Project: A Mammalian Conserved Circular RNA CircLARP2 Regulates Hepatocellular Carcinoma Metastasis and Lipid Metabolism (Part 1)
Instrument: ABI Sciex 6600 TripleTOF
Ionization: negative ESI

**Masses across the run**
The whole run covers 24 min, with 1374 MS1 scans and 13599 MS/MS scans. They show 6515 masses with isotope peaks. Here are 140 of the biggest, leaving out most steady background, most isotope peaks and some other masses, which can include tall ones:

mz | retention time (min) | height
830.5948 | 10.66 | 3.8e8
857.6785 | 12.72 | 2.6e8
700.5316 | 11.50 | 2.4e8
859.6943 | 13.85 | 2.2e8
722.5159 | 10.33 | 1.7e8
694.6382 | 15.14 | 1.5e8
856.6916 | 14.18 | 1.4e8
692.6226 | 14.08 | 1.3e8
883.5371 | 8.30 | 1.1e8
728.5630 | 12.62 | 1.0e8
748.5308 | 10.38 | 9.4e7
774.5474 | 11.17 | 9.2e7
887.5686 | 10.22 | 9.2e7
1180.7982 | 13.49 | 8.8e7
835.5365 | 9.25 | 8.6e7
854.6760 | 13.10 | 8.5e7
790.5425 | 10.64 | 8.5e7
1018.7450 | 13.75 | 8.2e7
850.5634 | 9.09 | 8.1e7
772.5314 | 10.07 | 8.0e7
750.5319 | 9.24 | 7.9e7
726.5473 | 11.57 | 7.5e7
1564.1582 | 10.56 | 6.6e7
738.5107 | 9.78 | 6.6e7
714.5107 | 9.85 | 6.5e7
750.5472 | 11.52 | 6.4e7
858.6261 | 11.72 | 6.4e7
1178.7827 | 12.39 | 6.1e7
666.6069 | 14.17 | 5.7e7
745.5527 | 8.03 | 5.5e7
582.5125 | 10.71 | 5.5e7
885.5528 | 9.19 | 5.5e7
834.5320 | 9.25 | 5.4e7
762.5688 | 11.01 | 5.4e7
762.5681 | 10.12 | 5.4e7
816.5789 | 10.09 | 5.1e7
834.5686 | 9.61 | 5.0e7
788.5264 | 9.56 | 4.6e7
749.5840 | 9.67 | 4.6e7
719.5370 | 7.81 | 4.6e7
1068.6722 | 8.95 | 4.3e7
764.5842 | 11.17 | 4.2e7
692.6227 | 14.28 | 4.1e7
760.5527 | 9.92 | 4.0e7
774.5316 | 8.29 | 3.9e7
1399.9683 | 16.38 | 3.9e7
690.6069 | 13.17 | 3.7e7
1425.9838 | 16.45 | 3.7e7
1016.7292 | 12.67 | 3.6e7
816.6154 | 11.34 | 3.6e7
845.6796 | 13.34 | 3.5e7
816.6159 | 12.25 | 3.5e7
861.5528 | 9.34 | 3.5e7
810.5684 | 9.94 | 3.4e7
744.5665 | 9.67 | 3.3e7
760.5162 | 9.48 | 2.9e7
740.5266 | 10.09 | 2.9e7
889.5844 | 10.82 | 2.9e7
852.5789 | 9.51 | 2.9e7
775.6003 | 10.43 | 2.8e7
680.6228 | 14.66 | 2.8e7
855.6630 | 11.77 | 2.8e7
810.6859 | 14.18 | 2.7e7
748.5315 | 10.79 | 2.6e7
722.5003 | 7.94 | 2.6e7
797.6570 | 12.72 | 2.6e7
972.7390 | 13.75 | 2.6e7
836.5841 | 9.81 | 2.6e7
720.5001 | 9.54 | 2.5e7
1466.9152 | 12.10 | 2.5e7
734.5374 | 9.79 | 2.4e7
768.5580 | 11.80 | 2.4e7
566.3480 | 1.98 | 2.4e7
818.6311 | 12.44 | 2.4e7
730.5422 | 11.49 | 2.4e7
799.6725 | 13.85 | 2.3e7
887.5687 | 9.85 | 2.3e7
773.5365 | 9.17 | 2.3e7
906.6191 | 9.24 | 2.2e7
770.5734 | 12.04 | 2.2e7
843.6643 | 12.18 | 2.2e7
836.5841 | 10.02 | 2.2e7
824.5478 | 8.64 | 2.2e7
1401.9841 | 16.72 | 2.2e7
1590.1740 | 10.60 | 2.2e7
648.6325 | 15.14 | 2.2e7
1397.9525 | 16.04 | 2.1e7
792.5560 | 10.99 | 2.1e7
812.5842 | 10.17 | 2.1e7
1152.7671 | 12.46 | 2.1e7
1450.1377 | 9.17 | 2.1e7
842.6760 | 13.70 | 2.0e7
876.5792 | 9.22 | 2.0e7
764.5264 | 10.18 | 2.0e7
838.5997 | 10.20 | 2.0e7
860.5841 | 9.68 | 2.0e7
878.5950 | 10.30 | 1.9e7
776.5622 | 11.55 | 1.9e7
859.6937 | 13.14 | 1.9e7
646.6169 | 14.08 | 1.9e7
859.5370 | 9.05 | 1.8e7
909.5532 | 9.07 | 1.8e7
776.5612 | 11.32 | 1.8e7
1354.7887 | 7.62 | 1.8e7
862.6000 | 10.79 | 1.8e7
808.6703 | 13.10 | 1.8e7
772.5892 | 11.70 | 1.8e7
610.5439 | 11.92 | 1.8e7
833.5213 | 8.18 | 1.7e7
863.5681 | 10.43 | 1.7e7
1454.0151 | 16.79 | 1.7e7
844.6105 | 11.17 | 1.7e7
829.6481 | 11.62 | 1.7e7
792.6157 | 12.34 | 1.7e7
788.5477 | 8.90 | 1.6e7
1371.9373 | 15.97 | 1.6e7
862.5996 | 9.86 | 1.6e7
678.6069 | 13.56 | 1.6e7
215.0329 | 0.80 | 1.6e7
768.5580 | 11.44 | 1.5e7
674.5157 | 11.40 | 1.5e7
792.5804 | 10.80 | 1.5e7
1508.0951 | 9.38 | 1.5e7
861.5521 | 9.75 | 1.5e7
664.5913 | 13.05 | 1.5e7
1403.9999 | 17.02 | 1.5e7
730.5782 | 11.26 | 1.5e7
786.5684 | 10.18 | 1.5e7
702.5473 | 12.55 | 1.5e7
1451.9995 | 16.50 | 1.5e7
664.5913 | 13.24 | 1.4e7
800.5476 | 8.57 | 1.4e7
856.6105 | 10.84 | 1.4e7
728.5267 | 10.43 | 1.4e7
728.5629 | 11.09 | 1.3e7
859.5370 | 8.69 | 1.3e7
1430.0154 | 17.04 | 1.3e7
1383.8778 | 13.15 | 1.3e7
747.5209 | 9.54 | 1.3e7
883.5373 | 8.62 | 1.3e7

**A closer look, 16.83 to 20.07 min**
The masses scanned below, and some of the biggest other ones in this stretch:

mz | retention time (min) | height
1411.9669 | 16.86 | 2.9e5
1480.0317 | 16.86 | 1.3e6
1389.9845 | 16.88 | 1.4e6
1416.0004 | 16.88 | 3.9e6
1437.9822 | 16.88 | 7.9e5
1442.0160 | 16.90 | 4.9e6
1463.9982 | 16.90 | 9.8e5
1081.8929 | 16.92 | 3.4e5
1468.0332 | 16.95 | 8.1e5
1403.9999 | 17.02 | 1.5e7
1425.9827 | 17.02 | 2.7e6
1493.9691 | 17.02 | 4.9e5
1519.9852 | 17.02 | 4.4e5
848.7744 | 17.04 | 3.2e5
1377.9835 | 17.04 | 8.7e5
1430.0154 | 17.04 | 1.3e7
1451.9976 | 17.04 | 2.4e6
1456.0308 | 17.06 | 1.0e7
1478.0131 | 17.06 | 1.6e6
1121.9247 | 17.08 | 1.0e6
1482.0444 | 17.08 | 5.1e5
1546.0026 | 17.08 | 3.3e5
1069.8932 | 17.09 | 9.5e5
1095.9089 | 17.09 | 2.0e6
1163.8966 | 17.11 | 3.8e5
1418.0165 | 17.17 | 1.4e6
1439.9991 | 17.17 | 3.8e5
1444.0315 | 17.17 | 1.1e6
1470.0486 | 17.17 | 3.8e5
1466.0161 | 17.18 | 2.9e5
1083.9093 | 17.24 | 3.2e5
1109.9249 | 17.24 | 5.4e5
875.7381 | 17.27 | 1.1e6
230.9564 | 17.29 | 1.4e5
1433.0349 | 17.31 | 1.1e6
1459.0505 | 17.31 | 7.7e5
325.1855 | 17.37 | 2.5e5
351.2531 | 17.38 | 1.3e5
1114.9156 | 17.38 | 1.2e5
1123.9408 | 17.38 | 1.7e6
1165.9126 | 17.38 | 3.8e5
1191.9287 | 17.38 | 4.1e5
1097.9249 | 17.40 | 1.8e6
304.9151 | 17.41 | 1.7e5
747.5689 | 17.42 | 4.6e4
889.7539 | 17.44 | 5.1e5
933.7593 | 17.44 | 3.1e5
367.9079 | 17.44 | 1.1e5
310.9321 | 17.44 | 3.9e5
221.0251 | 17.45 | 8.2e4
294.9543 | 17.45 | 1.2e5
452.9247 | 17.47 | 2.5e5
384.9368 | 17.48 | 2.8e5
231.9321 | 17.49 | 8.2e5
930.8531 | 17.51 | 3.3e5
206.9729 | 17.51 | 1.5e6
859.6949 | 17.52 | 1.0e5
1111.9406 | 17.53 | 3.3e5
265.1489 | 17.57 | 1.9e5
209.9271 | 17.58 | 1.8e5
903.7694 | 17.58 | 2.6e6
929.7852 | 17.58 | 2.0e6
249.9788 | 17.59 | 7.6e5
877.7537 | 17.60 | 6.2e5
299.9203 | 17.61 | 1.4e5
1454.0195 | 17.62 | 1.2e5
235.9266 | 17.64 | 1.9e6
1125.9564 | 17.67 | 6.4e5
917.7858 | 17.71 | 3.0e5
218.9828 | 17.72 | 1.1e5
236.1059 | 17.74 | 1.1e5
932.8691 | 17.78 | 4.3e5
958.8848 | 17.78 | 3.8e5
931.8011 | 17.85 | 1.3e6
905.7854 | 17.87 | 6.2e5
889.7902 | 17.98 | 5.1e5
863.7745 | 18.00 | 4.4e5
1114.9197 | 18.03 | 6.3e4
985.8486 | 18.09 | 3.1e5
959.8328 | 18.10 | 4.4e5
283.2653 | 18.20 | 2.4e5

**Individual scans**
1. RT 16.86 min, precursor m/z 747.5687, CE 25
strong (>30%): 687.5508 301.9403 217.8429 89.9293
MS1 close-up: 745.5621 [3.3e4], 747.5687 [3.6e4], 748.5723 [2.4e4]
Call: Tentative composition C40H80N2O8P-. Much of the strong signal is not assigned to this ion.

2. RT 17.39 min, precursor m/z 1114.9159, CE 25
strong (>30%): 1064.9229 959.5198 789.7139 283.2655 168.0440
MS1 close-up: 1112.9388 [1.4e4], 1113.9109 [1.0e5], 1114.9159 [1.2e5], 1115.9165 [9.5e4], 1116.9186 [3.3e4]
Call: Tentative composition C72H121O8-. The selected precursor is its M+1 isotope peak.

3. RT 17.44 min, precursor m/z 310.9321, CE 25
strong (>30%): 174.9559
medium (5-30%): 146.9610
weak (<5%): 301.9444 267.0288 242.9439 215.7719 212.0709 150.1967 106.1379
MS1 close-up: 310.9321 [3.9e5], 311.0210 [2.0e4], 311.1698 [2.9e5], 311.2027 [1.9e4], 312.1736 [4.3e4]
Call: Likely inorganic or metal-containing ion.

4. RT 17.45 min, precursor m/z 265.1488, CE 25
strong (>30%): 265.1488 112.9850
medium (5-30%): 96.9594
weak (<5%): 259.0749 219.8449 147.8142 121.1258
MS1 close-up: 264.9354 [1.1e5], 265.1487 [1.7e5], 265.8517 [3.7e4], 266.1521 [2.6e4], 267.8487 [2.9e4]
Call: Tentative composition C12H25O4S-.

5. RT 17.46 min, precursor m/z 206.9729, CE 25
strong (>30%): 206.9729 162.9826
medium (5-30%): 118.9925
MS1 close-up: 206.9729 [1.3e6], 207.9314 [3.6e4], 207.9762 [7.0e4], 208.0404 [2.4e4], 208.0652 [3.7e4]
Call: Likely inorganic or metal-containing ion. This scan alone may not settle the call.

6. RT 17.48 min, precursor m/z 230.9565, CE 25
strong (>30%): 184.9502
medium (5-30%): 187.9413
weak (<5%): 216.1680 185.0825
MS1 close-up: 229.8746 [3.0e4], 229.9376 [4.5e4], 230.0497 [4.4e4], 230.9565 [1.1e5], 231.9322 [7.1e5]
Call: Likely inorganic or metal-containing ion. This scan alone may not settle the call.

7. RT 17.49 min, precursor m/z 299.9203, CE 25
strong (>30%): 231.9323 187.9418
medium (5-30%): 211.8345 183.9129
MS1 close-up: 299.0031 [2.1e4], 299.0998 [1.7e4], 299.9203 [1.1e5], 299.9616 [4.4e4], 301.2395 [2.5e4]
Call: Likely inorganic or metal-containing ion.

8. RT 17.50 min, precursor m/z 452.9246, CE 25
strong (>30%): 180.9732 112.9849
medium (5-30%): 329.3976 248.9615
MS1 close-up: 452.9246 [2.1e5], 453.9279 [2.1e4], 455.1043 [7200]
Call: Likely inorganic or metal-containing ion.

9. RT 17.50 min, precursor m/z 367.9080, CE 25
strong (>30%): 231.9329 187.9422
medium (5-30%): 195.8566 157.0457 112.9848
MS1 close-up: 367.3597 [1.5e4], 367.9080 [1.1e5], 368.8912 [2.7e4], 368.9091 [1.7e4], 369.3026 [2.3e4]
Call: Likely inorganic or metal-containing ion.

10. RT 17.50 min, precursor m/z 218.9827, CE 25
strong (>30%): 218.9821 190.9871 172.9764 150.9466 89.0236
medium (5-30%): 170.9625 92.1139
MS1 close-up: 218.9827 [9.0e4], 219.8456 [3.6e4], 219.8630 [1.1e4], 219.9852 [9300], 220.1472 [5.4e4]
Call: Likely inorganic or metal-containing ion.

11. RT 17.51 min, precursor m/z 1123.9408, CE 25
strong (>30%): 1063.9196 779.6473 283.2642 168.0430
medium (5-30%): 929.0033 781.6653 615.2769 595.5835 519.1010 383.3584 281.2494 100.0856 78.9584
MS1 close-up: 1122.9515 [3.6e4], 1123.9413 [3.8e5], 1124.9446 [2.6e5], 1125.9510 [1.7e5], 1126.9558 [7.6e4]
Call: Tentative composition C66H128N2O9P-.
Candidates for C65H127N2O7P [M+HCOO]-, with the chance of each:
CCCCCCCCC=CCCCCCCCCCCCCCC(=O)NC(COP(=O)([O-])OCC[N+](C)(C)C)C(C=CCCCCCCCCCCCCC)OC(=O)CCCCCCCCCCCCCCCCC: 11%
CCCCCCCCC=CCCCCCCCCCCCCCCCC(=O)NC(COP(=O)([O-])OCC[N+](C)(C)C)C(C=CCCCCCCCCCCC)OC(=O)CCCCCCCCCCCCCCCCC: 8%
not listed: 81%
Annotated peaks:
1063.9196 C64H124N2O7P- (loss of C2H4O2)
779.6473 C46H88N2O5P-
283.2642 C18H35O2-
281.2494 C18H33O2-
168.0430 C4H11NO4P-
78.9584 O3P-

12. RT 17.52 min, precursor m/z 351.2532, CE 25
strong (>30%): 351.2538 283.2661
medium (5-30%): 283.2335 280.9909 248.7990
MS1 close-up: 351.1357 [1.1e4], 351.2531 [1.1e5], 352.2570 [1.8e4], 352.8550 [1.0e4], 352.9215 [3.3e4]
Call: Tentative composition C19H36NaO4-. Another ion of the same compound would help confirm this.
Annotated peaks:
351.2538 C19H36NaO4- (precursor)
283.2661 C18H35O2- (loss of CHNaO2)

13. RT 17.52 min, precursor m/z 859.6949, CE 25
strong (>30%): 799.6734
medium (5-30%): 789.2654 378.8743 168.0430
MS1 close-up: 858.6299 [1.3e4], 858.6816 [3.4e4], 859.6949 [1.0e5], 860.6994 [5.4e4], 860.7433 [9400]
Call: C48H96N2O8P-; most likely C46H93N2O6P as [M+CH3COO]-. No structure assigned.
Annotated peaks:
799.6734 C46H92N2O6P- (loss of C2H4O2)
168.0430 C4H11NO4P-

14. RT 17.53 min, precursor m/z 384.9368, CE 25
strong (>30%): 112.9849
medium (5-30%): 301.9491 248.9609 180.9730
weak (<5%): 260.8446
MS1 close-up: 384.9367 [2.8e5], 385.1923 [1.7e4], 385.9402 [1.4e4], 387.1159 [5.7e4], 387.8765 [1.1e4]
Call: Likely salt cluster ion: C6O6F9Na2-.

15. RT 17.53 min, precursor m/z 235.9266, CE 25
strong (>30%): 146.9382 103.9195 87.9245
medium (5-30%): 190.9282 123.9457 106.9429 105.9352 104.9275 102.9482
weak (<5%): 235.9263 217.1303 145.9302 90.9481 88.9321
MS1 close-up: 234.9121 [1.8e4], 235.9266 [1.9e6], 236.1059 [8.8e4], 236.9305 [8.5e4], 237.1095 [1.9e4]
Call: Likely inorganic or metal-containing ion.

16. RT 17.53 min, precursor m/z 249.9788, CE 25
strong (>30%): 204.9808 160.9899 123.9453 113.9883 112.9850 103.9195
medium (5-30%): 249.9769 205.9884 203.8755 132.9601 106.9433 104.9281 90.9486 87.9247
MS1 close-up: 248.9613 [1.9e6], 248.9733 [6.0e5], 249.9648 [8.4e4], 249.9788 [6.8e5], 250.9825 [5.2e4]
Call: Likely inorganic or metal-containing ion.

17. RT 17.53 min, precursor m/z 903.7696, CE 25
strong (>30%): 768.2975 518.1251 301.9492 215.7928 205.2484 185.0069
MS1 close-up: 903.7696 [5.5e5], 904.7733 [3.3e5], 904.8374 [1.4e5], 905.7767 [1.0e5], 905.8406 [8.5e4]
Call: Tentative composition C56H103O8-. Much of the strong signal is not assigned to this ion.

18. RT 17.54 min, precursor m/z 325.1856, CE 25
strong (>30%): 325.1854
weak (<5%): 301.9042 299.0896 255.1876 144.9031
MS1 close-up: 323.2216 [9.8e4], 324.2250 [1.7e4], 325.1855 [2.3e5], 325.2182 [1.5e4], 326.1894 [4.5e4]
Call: Tentative composition C18H29O3S-. This scan alone may not settle the call.

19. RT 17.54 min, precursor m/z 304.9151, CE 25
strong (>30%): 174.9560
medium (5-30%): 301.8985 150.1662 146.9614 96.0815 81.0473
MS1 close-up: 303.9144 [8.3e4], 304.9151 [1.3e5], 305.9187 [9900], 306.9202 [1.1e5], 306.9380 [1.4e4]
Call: Likely inorganic or metal-containing ion.

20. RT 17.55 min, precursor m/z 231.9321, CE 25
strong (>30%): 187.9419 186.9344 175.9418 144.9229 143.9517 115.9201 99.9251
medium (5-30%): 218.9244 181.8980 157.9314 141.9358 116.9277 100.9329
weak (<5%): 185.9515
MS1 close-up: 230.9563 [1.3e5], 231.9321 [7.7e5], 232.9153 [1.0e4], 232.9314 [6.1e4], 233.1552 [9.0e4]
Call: Likely inorganic or metal-containing ion.

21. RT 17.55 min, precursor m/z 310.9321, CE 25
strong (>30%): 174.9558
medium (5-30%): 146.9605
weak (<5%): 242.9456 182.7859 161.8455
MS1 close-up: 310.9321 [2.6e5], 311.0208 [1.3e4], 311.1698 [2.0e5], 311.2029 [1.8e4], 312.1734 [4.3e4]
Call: Likely inorganic or metal-containing ion.

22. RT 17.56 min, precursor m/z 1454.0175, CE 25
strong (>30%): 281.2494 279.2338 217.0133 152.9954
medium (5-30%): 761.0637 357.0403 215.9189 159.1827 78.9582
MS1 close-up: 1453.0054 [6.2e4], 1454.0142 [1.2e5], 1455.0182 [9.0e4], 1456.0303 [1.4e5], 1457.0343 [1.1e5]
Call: C81H147O17P2-; most likely C81H148O17P2 as [M-H]-. No structure assigned.
Annotated peaks:
281.2494 C18H33O2-
279.2338 C18H31O2-
217.0133 C4H10O8P-
152.9954 C3H6O5P-

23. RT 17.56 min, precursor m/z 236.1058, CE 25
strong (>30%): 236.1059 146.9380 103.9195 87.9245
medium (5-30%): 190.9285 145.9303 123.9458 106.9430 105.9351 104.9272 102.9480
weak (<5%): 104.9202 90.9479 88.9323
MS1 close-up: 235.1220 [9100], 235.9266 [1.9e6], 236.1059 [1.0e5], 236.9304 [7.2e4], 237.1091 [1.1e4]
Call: Likely inorganic or metal-containing ion. The spectrum may be mixed.

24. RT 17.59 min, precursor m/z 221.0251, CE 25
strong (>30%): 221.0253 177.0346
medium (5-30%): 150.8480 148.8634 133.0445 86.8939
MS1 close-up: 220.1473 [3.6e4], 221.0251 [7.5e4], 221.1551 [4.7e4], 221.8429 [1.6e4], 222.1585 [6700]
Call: Losses from the precursor: CO2 to 177.0346. Tentative formulas, best first: C6H9N2O5S- 0.11. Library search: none.

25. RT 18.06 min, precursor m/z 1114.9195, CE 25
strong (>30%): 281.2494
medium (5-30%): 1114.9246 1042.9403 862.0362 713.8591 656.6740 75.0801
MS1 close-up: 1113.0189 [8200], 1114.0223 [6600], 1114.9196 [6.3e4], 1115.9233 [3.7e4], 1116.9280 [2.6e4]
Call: Tentative composition C68H125NO8P-.
Annotated peaks:
1114.9246 C68H125NO8P- (precursor)
656.6740 C45H86NO-
281.2494 C18H33O2-

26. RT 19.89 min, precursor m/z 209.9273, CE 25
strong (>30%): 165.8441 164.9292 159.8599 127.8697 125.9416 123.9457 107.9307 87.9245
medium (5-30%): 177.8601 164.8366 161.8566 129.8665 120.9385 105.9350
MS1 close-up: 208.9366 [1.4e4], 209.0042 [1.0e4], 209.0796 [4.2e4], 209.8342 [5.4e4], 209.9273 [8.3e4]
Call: Likely inorganic or metal-containing ion.

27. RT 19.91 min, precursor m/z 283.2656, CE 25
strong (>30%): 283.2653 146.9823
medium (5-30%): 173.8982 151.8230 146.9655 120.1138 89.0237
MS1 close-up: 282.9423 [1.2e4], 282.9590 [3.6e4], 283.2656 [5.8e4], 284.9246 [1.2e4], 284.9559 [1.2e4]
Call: Tentative composition C18H35O2-.

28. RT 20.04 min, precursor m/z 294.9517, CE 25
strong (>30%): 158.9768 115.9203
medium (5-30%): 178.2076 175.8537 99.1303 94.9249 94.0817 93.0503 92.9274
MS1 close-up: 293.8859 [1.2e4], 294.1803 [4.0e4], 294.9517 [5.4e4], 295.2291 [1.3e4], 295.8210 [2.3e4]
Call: Likely inorganic or metal-containing ion.

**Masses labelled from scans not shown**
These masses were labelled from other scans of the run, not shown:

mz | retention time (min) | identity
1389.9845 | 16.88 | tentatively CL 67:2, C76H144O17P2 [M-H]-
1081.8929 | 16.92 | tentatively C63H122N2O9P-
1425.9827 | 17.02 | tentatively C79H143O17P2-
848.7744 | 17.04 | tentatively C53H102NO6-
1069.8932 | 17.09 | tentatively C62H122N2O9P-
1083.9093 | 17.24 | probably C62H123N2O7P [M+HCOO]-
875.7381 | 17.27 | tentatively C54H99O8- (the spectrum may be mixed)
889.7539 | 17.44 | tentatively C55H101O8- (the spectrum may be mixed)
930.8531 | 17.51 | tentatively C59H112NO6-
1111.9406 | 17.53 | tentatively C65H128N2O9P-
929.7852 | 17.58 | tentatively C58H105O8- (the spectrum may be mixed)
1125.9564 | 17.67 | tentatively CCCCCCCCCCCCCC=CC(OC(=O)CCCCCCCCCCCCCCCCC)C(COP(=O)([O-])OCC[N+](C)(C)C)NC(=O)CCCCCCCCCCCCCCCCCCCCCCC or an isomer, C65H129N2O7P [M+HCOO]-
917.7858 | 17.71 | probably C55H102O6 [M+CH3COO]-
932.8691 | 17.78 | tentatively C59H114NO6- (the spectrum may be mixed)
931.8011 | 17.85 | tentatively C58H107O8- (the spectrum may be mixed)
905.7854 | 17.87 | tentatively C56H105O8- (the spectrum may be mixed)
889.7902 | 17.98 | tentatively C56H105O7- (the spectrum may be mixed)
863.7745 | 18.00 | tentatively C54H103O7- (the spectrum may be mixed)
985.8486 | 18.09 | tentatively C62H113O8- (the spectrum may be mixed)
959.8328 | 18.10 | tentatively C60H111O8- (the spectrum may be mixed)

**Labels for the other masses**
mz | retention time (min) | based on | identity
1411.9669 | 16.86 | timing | probably [M+Na-2H]- of the molecule that gives 1389.9845 (tentatively CL 67:2)
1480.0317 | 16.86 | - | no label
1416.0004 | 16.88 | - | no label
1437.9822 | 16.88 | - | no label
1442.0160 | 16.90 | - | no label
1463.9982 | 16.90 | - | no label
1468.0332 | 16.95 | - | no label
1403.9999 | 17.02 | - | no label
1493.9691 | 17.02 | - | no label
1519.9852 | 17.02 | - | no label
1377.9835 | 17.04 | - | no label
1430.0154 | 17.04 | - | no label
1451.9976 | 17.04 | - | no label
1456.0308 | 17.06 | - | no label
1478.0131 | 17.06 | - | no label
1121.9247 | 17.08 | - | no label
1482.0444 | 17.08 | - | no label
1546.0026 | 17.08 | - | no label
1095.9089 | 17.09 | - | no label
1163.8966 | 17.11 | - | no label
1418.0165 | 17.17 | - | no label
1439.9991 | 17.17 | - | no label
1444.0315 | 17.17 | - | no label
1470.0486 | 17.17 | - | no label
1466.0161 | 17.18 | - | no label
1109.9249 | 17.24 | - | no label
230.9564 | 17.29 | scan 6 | probably an inorganic or metal-containing ion
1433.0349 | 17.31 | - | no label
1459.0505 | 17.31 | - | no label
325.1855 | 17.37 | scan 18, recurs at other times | tentatively C18H29O3S- (perhaps background, or a peak's tail)
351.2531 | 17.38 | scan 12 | tentatively C19H36NaO4-
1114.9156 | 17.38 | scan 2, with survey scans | probably an isotope peak of 1113.9102
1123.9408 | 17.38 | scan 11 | tentatively C66H128N2O9P-
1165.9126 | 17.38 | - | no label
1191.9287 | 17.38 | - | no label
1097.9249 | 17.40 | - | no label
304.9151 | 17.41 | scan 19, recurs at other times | probably an inorganic or metal-containing ion (perhaps background, or a peak's tail)
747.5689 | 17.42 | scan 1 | tentatively C40H80N2O8P- (the spectrum may be mixed)
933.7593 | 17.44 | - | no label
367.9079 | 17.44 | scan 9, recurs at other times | probably an inorganic or metal-containing ion (perhaps background, or a peak's tail)
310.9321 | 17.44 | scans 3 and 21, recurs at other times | probably an inorganic or metal-containing ion (perhaps background, or a peak's tail)
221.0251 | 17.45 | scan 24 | no label
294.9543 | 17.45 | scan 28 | probably an inorganic or metal-containing ion
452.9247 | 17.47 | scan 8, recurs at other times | probably an inorganic or metal-containing ion (perhaps background, or a peak's tail)
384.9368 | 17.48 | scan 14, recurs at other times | probably a salt cluster ion (perhaps background, or a peak's tail)
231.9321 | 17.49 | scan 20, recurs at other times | probably an inorganic or metal-containing ion (perhaps background, or a peak's tail)
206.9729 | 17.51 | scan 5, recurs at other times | probably an inorganic or metal-containing ion (perhaps background, or a peak's tail)
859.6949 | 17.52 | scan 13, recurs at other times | probably C46H93N2O6P [M+CH3COO]- (perhaps background, or a peak's tail)
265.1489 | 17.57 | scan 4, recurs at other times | tentatively C12H25O4S- (perhaps background, or a peak's tail)
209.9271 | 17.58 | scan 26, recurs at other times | probably an inorganic or metal-containing ion (perhaps background, or a peak's tail)
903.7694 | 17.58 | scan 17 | tentatively C56H103O8- (the spectrum may be mixed)
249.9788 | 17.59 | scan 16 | probably an inorganic or metal-containing ion
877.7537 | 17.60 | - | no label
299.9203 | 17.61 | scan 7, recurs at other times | probably an inorganic or metal-containing ion (perhaps background, or a peak's tail)
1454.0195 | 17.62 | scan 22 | probably C81H148O17P2 [M-H]-
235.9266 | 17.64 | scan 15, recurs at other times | probably an inorganic or metal-containing ion (perhaps background, or a peak's tail)
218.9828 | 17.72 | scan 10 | probably an inorganic or metal-containing ion
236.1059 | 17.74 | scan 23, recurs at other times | probably an inorganic or metal-containing ion (perhaps background, or a peak's tail)
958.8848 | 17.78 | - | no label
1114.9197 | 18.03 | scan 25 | tentatively C68H125NO8P-
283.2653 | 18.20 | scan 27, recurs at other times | tentatively C18H35O2- (perhaps background, or a peak's tail)

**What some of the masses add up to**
- At 16.88 min, 2 masses probably come from one molecule, tentatively CL 67:2 (C76H144O17P2): 1389.9845 [M-H]- and 1411.9669 [M+Na-2H]-.